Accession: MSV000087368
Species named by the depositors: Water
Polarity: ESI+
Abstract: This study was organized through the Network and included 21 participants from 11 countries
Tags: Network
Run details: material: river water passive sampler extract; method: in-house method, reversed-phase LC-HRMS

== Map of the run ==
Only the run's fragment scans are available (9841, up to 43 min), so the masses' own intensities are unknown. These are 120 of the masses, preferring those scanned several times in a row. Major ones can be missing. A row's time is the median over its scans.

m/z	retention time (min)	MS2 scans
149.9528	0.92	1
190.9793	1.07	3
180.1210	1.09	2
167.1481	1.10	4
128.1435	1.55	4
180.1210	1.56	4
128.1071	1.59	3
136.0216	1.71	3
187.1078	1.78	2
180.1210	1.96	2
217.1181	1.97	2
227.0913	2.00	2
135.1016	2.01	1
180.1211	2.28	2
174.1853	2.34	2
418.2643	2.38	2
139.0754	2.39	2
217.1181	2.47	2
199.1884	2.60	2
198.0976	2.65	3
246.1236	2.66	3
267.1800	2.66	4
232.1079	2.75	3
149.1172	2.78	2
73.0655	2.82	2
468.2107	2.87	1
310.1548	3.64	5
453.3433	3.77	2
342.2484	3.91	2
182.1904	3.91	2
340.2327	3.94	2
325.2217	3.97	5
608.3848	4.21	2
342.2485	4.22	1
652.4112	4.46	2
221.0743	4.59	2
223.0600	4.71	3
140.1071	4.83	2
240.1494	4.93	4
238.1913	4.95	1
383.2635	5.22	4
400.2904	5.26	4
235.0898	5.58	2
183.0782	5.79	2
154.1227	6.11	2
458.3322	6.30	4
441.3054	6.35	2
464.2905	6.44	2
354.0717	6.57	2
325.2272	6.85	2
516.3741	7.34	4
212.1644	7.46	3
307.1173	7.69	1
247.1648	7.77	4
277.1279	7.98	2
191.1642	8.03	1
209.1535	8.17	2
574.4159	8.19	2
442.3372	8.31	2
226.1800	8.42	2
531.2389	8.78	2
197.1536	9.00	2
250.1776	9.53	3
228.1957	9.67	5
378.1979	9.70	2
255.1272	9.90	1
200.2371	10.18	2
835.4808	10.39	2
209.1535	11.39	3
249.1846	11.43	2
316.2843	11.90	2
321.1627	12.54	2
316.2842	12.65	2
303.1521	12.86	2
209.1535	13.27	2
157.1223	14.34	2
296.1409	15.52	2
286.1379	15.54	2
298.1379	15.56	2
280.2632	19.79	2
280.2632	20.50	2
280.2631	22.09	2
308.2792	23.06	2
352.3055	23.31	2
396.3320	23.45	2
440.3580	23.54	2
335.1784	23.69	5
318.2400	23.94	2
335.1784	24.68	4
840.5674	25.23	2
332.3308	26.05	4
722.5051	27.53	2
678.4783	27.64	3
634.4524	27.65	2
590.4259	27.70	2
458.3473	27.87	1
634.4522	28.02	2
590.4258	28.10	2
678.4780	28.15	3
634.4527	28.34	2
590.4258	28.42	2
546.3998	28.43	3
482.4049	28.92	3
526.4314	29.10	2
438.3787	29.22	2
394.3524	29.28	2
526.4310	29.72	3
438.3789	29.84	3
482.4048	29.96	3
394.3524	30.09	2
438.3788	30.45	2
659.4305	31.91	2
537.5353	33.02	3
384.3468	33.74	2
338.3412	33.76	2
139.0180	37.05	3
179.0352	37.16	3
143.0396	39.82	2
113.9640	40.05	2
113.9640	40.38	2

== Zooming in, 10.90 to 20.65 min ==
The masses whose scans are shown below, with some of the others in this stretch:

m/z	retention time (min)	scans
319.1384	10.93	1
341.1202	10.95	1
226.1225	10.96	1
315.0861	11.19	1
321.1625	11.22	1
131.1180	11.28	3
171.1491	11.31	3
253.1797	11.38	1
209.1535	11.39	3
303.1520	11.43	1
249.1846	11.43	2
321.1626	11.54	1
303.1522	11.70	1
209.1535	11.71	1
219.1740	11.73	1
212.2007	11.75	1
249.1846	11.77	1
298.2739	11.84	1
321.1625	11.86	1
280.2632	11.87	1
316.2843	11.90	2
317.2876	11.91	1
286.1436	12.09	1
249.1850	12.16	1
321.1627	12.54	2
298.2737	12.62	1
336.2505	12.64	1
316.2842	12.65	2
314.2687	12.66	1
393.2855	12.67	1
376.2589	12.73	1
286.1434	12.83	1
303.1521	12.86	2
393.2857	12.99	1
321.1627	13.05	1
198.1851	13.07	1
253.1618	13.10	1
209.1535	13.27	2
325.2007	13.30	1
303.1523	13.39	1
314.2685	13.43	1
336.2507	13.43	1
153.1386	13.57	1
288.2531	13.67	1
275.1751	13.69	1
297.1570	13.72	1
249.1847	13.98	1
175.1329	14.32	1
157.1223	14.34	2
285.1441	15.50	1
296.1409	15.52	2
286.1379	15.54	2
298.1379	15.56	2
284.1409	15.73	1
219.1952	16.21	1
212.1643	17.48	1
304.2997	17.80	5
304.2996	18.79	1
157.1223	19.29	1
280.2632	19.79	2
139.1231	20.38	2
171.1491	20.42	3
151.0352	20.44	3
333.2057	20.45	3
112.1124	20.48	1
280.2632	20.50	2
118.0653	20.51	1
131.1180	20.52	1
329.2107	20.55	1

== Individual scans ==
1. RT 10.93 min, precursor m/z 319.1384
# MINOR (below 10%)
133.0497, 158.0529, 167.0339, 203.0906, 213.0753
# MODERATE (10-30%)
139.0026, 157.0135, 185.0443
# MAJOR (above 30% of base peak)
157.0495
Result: [M+H]+ of Acetyltriethyl citrate (C14H22O8); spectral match. CCOC(=O)CC(CC(=O)OCC)(OC(C)=O)C(=O)OCC Regioisomers cannot be ruled out by MS2. Class: Organic acids and derivatives > Carboxylic acids and derivatives.
Peaks: 157.0135 = C6H5O5+ | 157.0495 = C7H9O4+ | 167.0339 = C8H7O4+ | 185.0443 = C8H9O5+ | 203.0906 = C9H15O5+ | 213.0753 = C10H13O5+

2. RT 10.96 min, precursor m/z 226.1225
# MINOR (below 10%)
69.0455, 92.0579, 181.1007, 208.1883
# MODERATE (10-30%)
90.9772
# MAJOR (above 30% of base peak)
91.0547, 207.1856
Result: Ion formula C15H16NO+; adduct and structure open. Confidence 0.95. Class: Benzene and substituted derivatives.
Peaks: 91.0547 = C7H7+

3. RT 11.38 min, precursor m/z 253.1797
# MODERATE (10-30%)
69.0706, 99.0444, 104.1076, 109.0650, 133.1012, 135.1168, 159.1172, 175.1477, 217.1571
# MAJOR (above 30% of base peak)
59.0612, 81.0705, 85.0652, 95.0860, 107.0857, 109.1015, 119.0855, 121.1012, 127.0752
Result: Ion C15H25O3+, likely [M+H]+ of C15H24O3; structure open. Confidence 0.91.
Peaks: 69.0706 = C5H9+ | 81.0705 = C6H9+ | 85.0652 = C5H9O+ | 95.0860 = C7H11+ | 99.0444 = C5H7O2+ | 107.0857 = C8H11+ | 109.0650 = C7H9O+ | 109.1015 = C8H13+ | 119.0855 = C9H11+ | 121.1012 = C9H13+ | 127.0752 = C7H11O2+ | 133.1012 = C10H13+ | 135.1168 = C10H15+ | 159.1172 = C12H15+ | 175.1477 = C13H19+ loss of C2H6O3
Possible structures for C15H24O3 [M+H]+ (probability): tricinonoic acid, C=C(C=CC(CCC(C)=O)C(C)C)CCC(=O)O: 0.15 | 7-methylidene-10-oxo-4-propan-2-ylundec-5-enoic acid, C=C(C=CC(CCC(=O)O)C(C)C)CCC(C)=O: 0.08 | something else: 0.77

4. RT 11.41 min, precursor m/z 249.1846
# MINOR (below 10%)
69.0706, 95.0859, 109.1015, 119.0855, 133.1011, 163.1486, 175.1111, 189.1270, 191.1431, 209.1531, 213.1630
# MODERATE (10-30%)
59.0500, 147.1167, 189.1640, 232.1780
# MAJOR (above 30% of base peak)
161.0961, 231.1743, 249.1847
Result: Ion formula C16H25O2+; adduct and structure open. Confidence 1.00.
Peaks: 59.0500 = C3H7O+ | 69.0706 = C5H9+ | 95.0859 = C7H11+ | 133.1011 = C10H13+ | 147.1167 = C11H15+ | 161.0961 = C11H13O+ loss of C5H12O | 175.1111 = C12H15O+ loss of C4H10O | 189.1640 = C14H21+ loss of C2H4O2 | 191.1431 = C13H19O+ loss of C3H6O | 231.1743 = C16H23O+ loss of H2O | 249.1847 = C16H25O2+ precursor

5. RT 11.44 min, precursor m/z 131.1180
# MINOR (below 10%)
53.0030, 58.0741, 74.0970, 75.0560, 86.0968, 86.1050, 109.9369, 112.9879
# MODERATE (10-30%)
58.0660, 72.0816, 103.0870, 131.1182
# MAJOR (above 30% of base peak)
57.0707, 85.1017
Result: Ion C6H15N2O+, likely [M+H]+ of C6H14N2O; structure open. Confidence 0.93.
Peaks: 57.0707 = C4H9+ loss of C2H6N2O | 58.0660 = C3H8N+ loss of C3H7NO | 72.0816 = C4H10N+ loss of C2H5NO | 74.0970 = C4H12N+ loss of C2H3NO | 75.0560 = C2H7N2O+ loss of C4H8 | 103.0870 = C4H11N2O+ loss of C2H4 | 131.1182 = C6H15N2O+ precursor
Possible structures for C6H14N2O [M+H]+ (probability): N-butyl-N-ethylnitrous amide, CCCCN(CC)N=O: 0.31 | something else: 0.69

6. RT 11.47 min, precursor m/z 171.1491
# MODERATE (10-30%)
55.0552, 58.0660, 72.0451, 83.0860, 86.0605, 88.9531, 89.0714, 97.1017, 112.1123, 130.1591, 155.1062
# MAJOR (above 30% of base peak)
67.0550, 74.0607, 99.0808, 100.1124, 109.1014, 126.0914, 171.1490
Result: Ion C9H19N2O+, likely [M+H]+ of C9H18N2O; structure open. Confidence 0.85.
Peaks: 55.0552 = C4H7+ | 58.0660 = C3H8N+ | 67.0550 = C5H7+ | 72.0451 = C3H6NO+ loss of C6H13N | 74.0607 = C3H8NO+ loss of C6H11N | 83.0860 = C6H11+ loss of C3H8N2O | 86.0605 = C4H8NO+ loss of C5H11N | 89.0714 = C3H9N2O+ loss of C6H10 | 97.1017 = C7H13+ loss of C2H6N2O | 99.0808 = C6H11O+ loss of C3H8N2 | 100.1124 = C6H14N+ loss of C3H5NO | 109.1014 = C8H13+ loss of CH6N2O | 112.1123 = C7H14N+ loss of C2H5NO | 126.0914 = C7H12NO+ loss of C2H7N | 171.1490 = C9H19N2O+ precursor

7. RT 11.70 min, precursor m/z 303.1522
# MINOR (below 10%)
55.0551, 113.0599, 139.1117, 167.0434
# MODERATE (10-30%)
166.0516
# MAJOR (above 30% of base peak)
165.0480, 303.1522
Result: Ion C17H23N2OS+, likely [M+H]+ of C17H22N2OS; structure open. Confidence 0.86. Class: Benzimidazoles.
Peaks: 165.0480 = C8H9N2S+ | 303.1522 = C17H23N2OS+ precursor

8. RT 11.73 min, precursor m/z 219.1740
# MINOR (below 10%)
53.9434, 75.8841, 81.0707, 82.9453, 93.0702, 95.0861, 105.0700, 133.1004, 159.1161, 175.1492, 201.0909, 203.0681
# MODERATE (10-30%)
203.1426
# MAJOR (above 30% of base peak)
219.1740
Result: Ion formula C15H23O+; adduct and structure open. Confidence 0.99.
Peaks: 81.0707 = C6H9+ | 93.0702 = C7H9+ | 95.0861 = C7H11+ | 105.0700 = C8H9+ | 133.1004 = C10H13+ loss of C5H10O | 159.1161 = C12H15+ loss of C3H8O | 203.1426 = C14H19O+ loss of CH4 | 219.1740 = C15H23O+ precursor

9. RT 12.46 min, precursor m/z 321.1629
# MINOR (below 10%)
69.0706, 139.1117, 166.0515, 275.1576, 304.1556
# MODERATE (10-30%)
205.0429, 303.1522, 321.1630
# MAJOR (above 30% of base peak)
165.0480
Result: Ion C17H25N2O2S+, likely [M+H]+ of C17H24N2O2S; structure open. Confidence 0.80.
Peaks: 139.1117 = C9H15O+ | 165.0480 = C8H9N2S+ | 205.0429 = C10H9N2OS+ | 303.1522 = C17H23N2OS+ loss of H2O | 321.1630 = C17H25N2O2S+ precursor

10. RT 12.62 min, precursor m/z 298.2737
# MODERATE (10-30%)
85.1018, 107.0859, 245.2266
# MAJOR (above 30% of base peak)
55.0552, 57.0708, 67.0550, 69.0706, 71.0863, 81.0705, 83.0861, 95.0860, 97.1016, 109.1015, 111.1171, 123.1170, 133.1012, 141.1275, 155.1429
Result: Ion formula C18H36NO2+; adduct and structure open. Confidence 1.00.
Peaks: 55.0552 = C4H7+ | 57.0708 = C4H9+ | 67.0550 = C5H7+ | 69.0706 = C5H9+ | 71.0863 = C5H11+ | 81.0705 = C6H9+ | 83.0861 = C6H11+ | 85.1018 = C6H13+ | 95.0860 = C7H11+ | 97.1016 = C7H13+ | 107.0859 = C8H11+ | 109.1015 = C8H13+ | 111.1171 = C8H15+ | 123.1170 = C9H15+ | 133.1012 = C10H13+ | 141.1275 = C9H17O+ | 155.1429 = C10H19O+ | 245.2266 = C18H29+ loss of 2 H2O + NH3

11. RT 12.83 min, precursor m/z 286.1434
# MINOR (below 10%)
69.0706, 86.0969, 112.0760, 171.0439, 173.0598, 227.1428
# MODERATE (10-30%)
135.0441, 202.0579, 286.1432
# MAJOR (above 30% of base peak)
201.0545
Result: Putatively Piperine (C17H19NO3, [M+H]+): O=C(C=CC=Cc1ccc2c(c1)OCO2)N1CCCCC1. Class: Alkaloids and derivatives.
Peaks: 69.0706 = C5H9+ | 86.0969 = C5H12N+ (piece *N1CCCCC1) | 112.0760 = C6H10NO+ (piece *C(=O)N1CCCCC1) | 135.0441 = C8H7O2+ | 171.0439 = C11H7O2+ | 173.0598 = C11H9O2+ (piece *C=CC=Cc1ccc2c(c1)OCO2) | 201.0545 = C12H9O3+ (piece *C(=O)C=CC=Cc1ccc2c(c1)OCO2) | 286.1432 = C17H20NO3+ precursor

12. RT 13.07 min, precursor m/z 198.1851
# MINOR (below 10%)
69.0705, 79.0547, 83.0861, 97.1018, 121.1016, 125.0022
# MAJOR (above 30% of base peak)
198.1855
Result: Ion formula C12H24NO+; adduct and structure open. Confidence 0.99.
Peaks: 69.0705 = C5H9+ | 79.0547 = C6H7+ | 83.0861 = C6H11+ | 97.1018 = C7H13+ | 121.1016 = C9H13+ | 198.1855 = C12H24NO+ precursor

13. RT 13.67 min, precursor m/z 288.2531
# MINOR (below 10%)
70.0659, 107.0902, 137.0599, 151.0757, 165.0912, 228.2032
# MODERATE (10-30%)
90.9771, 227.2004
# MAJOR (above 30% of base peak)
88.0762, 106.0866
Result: [M+H]+ of C16H33NO3: Lauryl diethanolamide, CCCCCCCCCCCC(=O)N(CCO)CCO, or an isomer much like it. Confidence 0.97. Class: Fatty Acyls.
Peaks: 70.0659 = C4H8N+ | 88.0762 = C4H10NO+ | 106.0866 = C4H12NO2+ | 227.2004 = C14H27O2+ loss of C2H7NO
Possible structures for C16H33NO3 [M+H]+ (probability): Lauryl diethanolamide, CCCCCCCCCCCC(=O)N(CCO)CCO: 0.16 | something else: 0.84

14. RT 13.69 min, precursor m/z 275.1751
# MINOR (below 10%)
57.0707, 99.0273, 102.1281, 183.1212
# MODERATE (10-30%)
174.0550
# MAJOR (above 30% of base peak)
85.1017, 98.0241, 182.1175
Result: Ion C16H23N2O2+, likely [M+H]+ of C16H22N2O2; structure open. Confidence 0.96. Class: Benzene and substituted derivatives.
Peaks: 57.0707 = C4H9+ | 85.1017 = C6H13+ | 98.0241 = C4H4NO2+ | 102.1281 = C6H16N+ | 174.0550 = C10H8NO2+ | 182.1175 = C10H16NO2+ loss of C6H7N

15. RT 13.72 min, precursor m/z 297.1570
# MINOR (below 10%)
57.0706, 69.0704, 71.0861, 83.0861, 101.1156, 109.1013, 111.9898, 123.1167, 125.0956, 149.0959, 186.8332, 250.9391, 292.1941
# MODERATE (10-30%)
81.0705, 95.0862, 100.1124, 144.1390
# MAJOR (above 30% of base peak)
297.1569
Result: Elutes with scan 14, and the two masses fit one molecule, C16H22N2O2, as [M+H]+ there and [M+Na]+ here. The ion is then C16H22N2NaO2+.
Peaks: 57.0706 = C4H9+ | 69.0704 = C5H9+ | 71.0861 = C5H11+ | 81.0705 = C6H9+ | 83.0861 = C6H11+ | 95.0862 = C7H11+ | 100.1124 = C6H14N+ | 109.1013 = C8H13+ | 123.1167 = C9H15+ | 125.0956 = C8H13O+ | 144.1390 = C8H18NO+ | 149.0959 = C10H13O+ | 297.1569 = C16H22N2NaO2+ precursor

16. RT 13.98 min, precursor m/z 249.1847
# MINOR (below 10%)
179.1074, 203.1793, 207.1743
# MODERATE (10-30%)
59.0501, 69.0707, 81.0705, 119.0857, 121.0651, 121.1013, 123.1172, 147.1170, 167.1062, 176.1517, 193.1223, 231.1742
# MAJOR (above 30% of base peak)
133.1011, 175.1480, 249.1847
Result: Ion formula C16H25O2+; adduct and structure open. Confidence 1.00.
Peaks: 59.0501 = C3H7O+ | 69.0707 = C5H9+ | 81.0705 = C6H9+ | 119.0857 = C9H11+ | 121.0651 = C8H9O+ | 121.1013 = C9H13+ | 123.1172 = C9H15+ | 133.1011 = C10H13+ | 147.1170 = C11H15+ | 167.1062 = C10H15O2+ loss of C6H10 | 175.1480 = C13H19+ loss of C3H6O2 | 179.1074 = C11H15O2+ loss of C5H10 | 193.1223 = C12H17O2+ loss of C4H8 | 203.1793 = C15H23+ loss of CH2O2 | 207.1743 = C14H23O+ loss of C2H2O | 231.1742 = C16H23O+ loss of H2O | 249.1847 = C16H25O2+ precursor

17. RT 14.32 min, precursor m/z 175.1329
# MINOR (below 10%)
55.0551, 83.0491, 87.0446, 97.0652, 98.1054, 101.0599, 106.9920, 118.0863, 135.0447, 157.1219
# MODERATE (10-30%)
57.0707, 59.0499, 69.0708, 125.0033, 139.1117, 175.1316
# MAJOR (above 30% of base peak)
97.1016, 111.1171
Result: Ion C9H19O3+, likely [M+H]+ of C9H18O3; structure open. Confidence 0.96.
Peaks: 55.0551 = C4H7+ | 57.0707 = C4H9+ | 59.0499 = C3H7O+ | 69.0708 = C5H9+ | 83.0491 = C5H7O+ | 87.0446 = C4H7O2+ loss of C5H12O | 97.0652 = C6H9O+ | 97.1016 = C7H13+ loss of C2H6O3 | 111.1171 = C8H15+ loss of CH2O2 + H2O | 139.1117 = C9H15O+ loss of 2 H2O | 157.1219 = C9H17O2+ loss of H2O | 175.1316 = C9H19O3+ precursor
Possible structures for C9H18O3 [M+H]+ (probability): Nonanoic acid, 3-hydroxy-, (S)-, CCCCCCC(O)CC(=O)O: 0.06 | 3-hydroxy-4-methyloctanoic acid, CCCCC(C)C(O)CC(=O)O: 0.05 | something else: 0.89

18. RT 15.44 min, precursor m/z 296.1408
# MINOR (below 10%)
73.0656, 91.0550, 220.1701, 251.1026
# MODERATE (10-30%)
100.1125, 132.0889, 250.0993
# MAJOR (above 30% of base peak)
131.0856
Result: Level 3: C16H22ClNO2 | [M+H]+ | Pethoxamid or isomer | CCOCCN(C(=O)CCl)C(=C(C)C)c1ccccc1. (Benzenoids > Benzene and substituted derivatives).
Peaks: 73.0656 = C4H9O+ | 91.0550 = C7H7+ | 131.0856 = C10H11+ | 220.1701 = C14H22NO+ loss of C2HClO | 250.0993 = C14H17ClNO+ loss of C2H6O

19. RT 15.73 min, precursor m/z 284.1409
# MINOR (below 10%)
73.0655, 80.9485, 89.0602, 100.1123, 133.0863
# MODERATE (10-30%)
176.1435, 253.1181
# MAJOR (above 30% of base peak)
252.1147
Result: C15H22ClNO2, seen as [M+H]+; assigned to Metolachlor, CCc1cccc(C)c1N(C(=O)CCl)C(C)COC. Confidence 0.96. Class: Benzene and substituted derivatives.
Peaks: 176.1435 = C12H18N+ | 252.1147 = C14H19ClNO+ loss of CH4O
Possible structures for C15H22ClNO2 [M+H]+ (probability): Metolachlor, CCc1cccc(C)c1N(C(=O)CCl)C(C)COC: 0.96 | something else: 0.04

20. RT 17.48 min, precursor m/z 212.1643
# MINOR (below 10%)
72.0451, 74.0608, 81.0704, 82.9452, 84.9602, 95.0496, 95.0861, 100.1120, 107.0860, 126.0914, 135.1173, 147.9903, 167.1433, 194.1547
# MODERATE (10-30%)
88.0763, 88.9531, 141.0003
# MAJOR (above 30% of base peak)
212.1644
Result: Ion formula C12H22NO2+; adduct and structure open. Confidence 1.00.
Peaks: 81.0704 = C6H9+ | 95.0496 = C6H7O+ | 95.0861 = C7H11+ | 107.0860 = C8H11+ | 135.1173 = C10H15+ loss of C2H7NO2 | 167.1433 = C11H19O+ loss of CH3NO | 194.1547 = C12H20NO+ loss of H2O | 212.1644 = C12H22NO2+ precursor

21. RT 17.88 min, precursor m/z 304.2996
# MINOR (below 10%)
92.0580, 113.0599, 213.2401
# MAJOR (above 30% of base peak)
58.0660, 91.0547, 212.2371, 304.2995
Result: [M]+ of C21H38N: Benzododecinium, CCCCCCCCCCCC[N+](C)(C)Cc1ccccc1, or an isomer much like it. Confidence 0.96. Class: Benzene and substituted derivatives.
Peaks: 58.0660 = C3H8N+ | 91.0547 = C7H7+ | 212.2371 = C14H30N+ loss of C7H8 | 304.2995 = C21H38N+ precursor

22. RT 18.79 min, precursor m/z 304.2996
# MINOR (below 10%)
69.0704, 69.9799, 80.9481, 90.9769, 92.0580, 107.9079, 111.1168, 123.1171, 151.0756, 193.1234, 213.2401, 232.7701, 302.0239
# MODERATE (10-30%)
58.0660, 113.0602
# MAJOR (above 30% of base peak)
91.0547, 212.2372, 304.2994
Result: [M]+ of C21H38N: Benzododecinium, CCCCCCCCCCCC[N+](C)(C)Cc1ccccc1, or an isomer much like it. Confidence 0.95. Class: Benzene and substituted derivatives.
Peaks: 58.0660 = C3H8N+ | 91.0547 = C7H7+ | 111.1168 = C8H15+ | 212.2372 = C14H30N+ loss of C7H8 | 304.2994 = C21H38N+ precursor
Possible structures for C21H38N [M]+ (probability): Benzododecinium, CCCCCCCCCCCC[N+](C)(C)Cc1ccccc1: 0.48 | something else: 0.52

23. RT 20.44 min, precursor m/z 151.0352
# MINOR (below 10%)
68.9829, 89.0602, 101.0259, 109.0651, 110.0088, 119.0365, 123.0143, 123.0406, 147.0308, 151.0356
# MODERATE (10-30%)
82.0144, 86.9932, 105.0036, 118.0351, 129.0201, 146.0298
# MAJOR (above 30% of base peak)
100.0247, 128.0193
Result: Likely magnesium adduct ion: MgC5H7N2O2+. Confidence 0.79.

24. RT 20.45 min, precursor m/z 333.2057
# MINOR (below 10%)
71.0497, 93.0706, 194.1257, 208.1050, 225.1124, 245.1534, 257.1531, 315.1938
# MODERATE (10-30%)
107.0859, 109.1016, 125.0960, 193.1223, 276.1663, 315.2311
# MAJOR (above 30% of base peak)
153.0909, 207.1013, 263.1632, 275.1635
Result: [M+H]+ of C20H28O4; a weak lead is Cannabichromanon, CCCCCc1cc(O)c2c(c1)OC(C)(C)C(CCC(C)=O)C2=O or something close to it. Confidence 0.52. Class: Benzopyrans.
Peaks: 107.0859 = C8H11+ | 109.1016 = C8H13+ | 125.0960 = C8H13O+ | 153.0909 = C9H13O2+ | 193.1223 = C12H17O2+ | 207.1013 = C12H15O3+ | 225.1124 = C12H17O4+ | 257.1531 = C17H21O2+ loss of C3H8O2 | 275.1635 = C17H23O3+ loss of C3H6O
Possible structures for C20H28O4 [M+H]+ (probability): Cannabichromanon, CCCCCc1cc(O)c2c(c1)OC(C)(C)C(CCC(C)=O)C2=O: 0.47 | something else: 0.53

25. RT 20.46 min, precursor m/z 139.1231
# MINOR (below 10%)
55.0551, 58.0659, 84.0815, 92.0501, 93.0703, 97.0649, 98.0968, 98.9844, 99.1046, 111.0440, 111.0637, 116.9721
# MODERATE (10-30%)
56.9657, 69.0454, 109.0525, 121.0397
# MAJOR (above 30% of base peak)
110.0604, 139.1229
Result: By mass alone: 98.0968 C6H12N+.

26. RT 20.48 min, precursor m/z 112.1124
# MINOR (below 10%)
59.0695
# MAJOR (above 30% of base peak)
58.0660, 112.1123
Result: Ion formula probably C7H14N+. This spectrum alone may not be enough to confirm it. Confidence 0.61.
Peaks: 58.0660 = C3H8N+ loss of C4H6 | 112.1123 = C7H14N+ precursor
Possible structures for C7H14N [M]+ (probability): 1,1-dimethyl-3,6-dihydro-2H-pyridin-1-ium, C[N+]1(C)CC=CCC1: 0.22 | something else: 0.78

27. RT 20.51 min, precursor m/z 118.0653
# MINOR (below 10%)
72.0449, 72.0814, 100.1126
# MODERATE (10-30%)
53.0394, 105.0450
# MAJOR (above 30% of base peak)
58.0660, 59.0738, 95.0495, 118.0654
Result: Not annotated.

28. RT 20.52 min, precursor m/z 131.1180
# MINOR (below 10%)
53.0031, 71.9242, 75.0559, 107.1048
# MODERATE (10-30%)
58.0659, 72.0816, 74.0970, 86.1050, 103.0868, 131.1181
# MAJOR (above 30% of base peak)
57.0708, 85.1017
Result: Ion C6H15N2O+, likely [M+H]+ of C6H14N2O; structure open. Confidence 0.93.
Peaks: 57.0708 = C4H9+ loss of C2H6N2O | 58.0659 = C3H8N+ loss of C3H7NO | 72.0816 = C4H10N+ loss of C2H5NO | 74.0970 = C4H12N+ loss of C2H3NO | 75.0559 = C2H7N2O+ loss of C4H8 | 103.0868 = C4H11N2O+ loss of C2H4 | 131.1181 = C6H15N2O+ precursor
Possible structures for C6H14N2O [M+H]+ (probability): N-butyl-N-ethylnitrous amide, CCCCN(CC)N=O: 0.31 | something else: 0.69

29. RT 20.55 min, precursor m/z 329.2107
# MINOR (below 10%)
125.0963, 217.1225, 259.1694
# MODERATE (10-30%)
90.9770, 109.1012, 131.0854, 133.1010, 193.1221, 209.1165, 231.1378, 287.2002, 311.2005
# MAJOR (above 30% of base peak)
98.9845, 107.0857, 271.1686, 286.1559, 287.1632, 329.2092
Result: Neutral losses: H2O to 311.2005, C2H2O to 287.2002, C3H6 to 287.1632. By mass alone: 133.1010 C10H13+, 131.0854 C10H11+, 125.0963 C8H13O+, 109.1012 C8H13+, 107.0857 C8H11+.

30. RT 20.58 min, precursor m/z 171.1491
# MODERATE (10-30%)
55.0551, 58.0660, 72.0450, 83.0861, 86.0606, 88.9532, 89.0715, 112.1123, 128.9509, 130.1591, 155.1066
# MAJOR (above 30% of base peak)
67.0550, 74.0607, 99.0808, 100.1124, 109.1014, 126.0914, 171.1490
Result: Ion C9H19N2O+, likely [M+H]+ of C9H18N2O; structure open. Confidence 0.85.
Peaks: 55.0551 = C4H7+ | 58.0660 = C3H8N+ | 67.0550 = C5H7+ | 72.0450 = C3H6NO+ loss of C6H13N | 74.0607 = C3H8NO+ loss of C6H11N | 83.0861 = C6H11+ loss of C3H8N2O | 86.0606 = C4H8NO+ loss of C5H11N | 89.0715 = C3H9N2O+ loss of C6H10 | 99.0808 = C6H11O+ loss of C3H8N2 | 100.1124 = C6H14N+ loss of C3H5NO | 109.1014 = C8H13+ loss of CH6N2O | 112.1123 = C7H14N+ loss of C2H5NO | 126.0914 = C7H12NO+ loss of C2H7N | 171.1490 = C9H19N2O+ precursor

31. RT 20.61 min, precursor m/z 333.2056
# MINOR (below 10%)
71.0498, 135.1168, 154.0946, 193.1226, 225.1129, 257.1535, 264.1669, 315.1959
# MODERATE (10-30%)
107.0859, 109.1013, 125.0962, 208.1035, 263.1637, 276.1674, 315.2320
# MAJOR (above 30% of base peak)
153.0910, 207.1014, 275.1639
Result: [M+H]+ of C20H28O4; a weak lead is Cannabichromanon, CCCCCc1cc(O)c2c(c1)OC(C)(C)C(CCC(C)=O)C2=O or something close to it. Confidence 0.52. Class: Benzopyrans.
Peaks: 71.0498 = C4H7O+ | 107.0859 = C8H11+ | 109.1013 = C8H13+ | 125.0962 = C8H13O+ | 153.0910 = C9H13O2+ | 193.1226 = C12H17O2+ | 207.1014 = C12H15O3+ | 225.1129 = C12H17O4+ | 257.1535 = C17H21O2+ loss of C3H8O2 | 263.1637 = C16H23O3+ loss of C4H6O | 275.1639 = C17H23O3+ loss of C3H6O | 315.1959 = C20H27O3+ loss of H2O
Possible structures for C20H28O4 [M+H]+ (probability): Cannabichromanon, CCCCCc1cc(O)c2c(c1)OC(C)(C)C(CCC(C)=O)C2=O: 0.47 | something else: 0.53

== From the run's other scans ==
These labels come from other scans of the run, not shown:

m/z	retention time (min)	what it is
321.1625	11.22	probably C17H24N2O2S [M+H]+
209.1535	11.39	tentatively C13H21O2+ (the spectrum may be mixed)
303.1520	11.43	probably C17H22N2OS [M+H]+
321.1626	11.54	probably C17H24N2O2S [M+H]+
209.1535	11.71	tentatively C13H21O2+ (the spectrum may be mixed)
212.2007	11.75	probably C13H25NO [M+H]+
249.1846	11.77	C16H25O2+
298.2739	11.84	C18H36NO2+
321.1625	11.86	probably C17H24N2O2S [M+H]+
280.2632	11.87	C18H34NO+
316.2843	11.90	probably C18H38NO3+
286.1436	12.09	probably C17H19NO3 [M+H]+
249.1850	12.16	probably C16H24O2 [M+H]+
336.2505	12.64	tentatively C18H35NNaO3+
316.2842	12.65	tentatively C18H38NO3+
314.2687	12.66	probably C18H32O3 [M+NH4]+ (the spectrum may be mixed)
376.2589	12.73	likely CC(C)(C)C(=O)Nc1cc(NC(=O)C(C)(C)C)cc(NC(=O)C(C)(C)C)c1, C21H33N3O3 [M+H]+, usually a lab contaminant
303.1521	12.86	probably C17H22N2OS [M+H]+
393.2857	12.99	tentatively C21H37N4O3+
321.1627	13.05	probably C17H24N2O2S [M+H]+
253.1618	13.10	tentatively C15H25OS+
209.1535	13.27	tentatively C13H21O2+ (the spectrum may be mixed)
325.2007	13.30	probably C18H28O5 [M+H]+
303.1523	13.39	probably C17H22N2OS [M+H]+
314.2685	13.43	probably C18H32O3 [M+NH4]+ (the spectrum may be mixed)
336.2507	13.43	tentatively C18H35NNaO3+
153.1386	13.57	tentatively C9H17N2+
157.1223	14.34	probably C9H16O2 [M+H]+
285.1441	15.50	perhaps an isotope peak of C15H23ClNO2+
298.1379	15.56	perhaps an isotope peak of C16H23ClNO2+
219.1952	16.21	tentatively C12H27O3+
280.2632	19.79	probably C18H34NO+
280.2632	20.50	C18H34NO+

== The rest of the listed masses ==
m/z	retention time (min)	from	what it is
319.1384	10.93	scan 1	putatively Acetyltriethyl citrate, C14H22O8 [M+H]+, usually a lab contaminant
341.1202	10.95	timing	probably [M+Na]+ of the molecule that gives 319.1384 (putatively Acetyltriethyl citrate), usually a lab contaminant
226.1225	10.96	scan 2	C15H16NO+
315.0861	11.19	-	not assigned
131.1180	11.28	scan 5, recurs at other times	probably C6H14N2O [M+H]+ (perhaps background, or a peak's tail)
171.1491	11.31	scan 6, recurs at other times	probably C9H18N2O [M+H]+ (perhaps background, or a peak's tail)
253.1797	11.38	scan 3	probably C15H24O3 [M+H]+
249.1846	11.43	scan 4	C16H25O2+
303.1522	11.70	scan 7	probably C17H22N2OS [M+H]+
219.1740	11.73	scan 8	C15H23O+
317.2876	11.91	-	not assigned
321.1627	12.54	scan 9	probably C17H24N2O2S [M+H]+
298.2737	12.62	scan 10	C18H36NO2+
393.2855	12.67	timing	probably [M+NH4]+ of the molecule that gives 376.2589 (C21H33N3O3), usually a lab contaminant
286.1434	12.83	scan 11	putatively Piperine, C17H19NO3 [M+H]+
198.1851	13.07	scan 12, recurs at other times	C12H24NO+ (perhaps background, or a peak's tail)
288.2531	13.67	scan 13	Lauryl diethanolamide or an isomer, C16H33NO3 [M+H]+, usually a lab contaminant
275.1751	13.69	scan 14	probably C16H22N2O2 [M+H]+
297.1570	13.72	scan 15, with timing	probably [M+Na]+ of the molecule that gives 275.1751 (C16H22N2O2)
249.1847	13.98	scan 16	C16H25O2+
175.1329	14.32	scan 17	probably C9H18O3 [M+H]+
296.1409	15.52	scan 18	tentatively Pethoxamid or an isomer, C16H22ClNO2 [M+H]+
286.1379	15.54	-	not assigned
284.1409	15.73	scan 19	Metolachlor, C15H22ClNO2 [M+H]+
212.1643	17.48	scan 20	C12H22NO2+
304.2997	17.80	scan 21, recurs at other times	Benzododecinium or an isomer, C21H38N [M]+, usually a lab contaminant (perhaps background, or a peak's tail)
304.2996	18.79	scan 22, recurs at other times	Benzododecinium or an isomer, C21H38N [M]+, usually a lab contaminant (perhaps background, or a peak's tail)
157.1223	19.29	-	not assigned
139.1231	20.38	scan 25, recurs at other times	not assigned (perhaps background, or a peak's tail)
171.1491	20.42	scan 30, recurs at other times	probably C9H18N2O [M+H]+ (perhaps background, or a peak's tail)
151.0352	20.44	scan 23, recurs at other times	probably a magnesium adduct ion (perhaps background, or a peak's tail)
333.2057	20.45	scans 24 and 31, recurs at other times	tentatively Cannabichromanon or an isomer, C20H28O4 [M+H]+ (perhaps background, or a peak's tail)
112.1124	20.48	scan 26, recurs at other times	tentatively C7H14N+ (perhaps background, or a peak's tail)
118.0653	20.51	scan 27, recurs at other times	not assigned (perhaps background, or a peak's tail)
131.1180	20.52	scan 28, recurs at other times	probably C6H14N2O [M+H]+ (perhaps background, or a peak's tail)
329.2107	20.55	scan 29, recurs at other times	not assigned (perhaps background, or a peak's tail)

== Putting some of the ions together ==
- At 10.93 min, 2 masses probably come from one molecule, putatively Acetyltriethyl citrate (C14H22O8), usually a lab contaminant: 319.1384 [M+H]+ and 341.1202 [M+Na]+.
- At 12.73 min, 2 masses probably come from one molecule, likely CC(C)(C)C(=O)Nc1cc(NC(=O)C(C)(C)C)cc(NC(=O)C(C)(C)C)c1 (C21H33N3O3), usually a lab contaminant: 376.2589 [M+H]+ and 393.2855 [M+NH4]+.
- At 13.69 min, 2 masses probably come from one molecule, C16H22N2O2: 275.1751 [M+H]+ and 297.1570 [M+Na]+.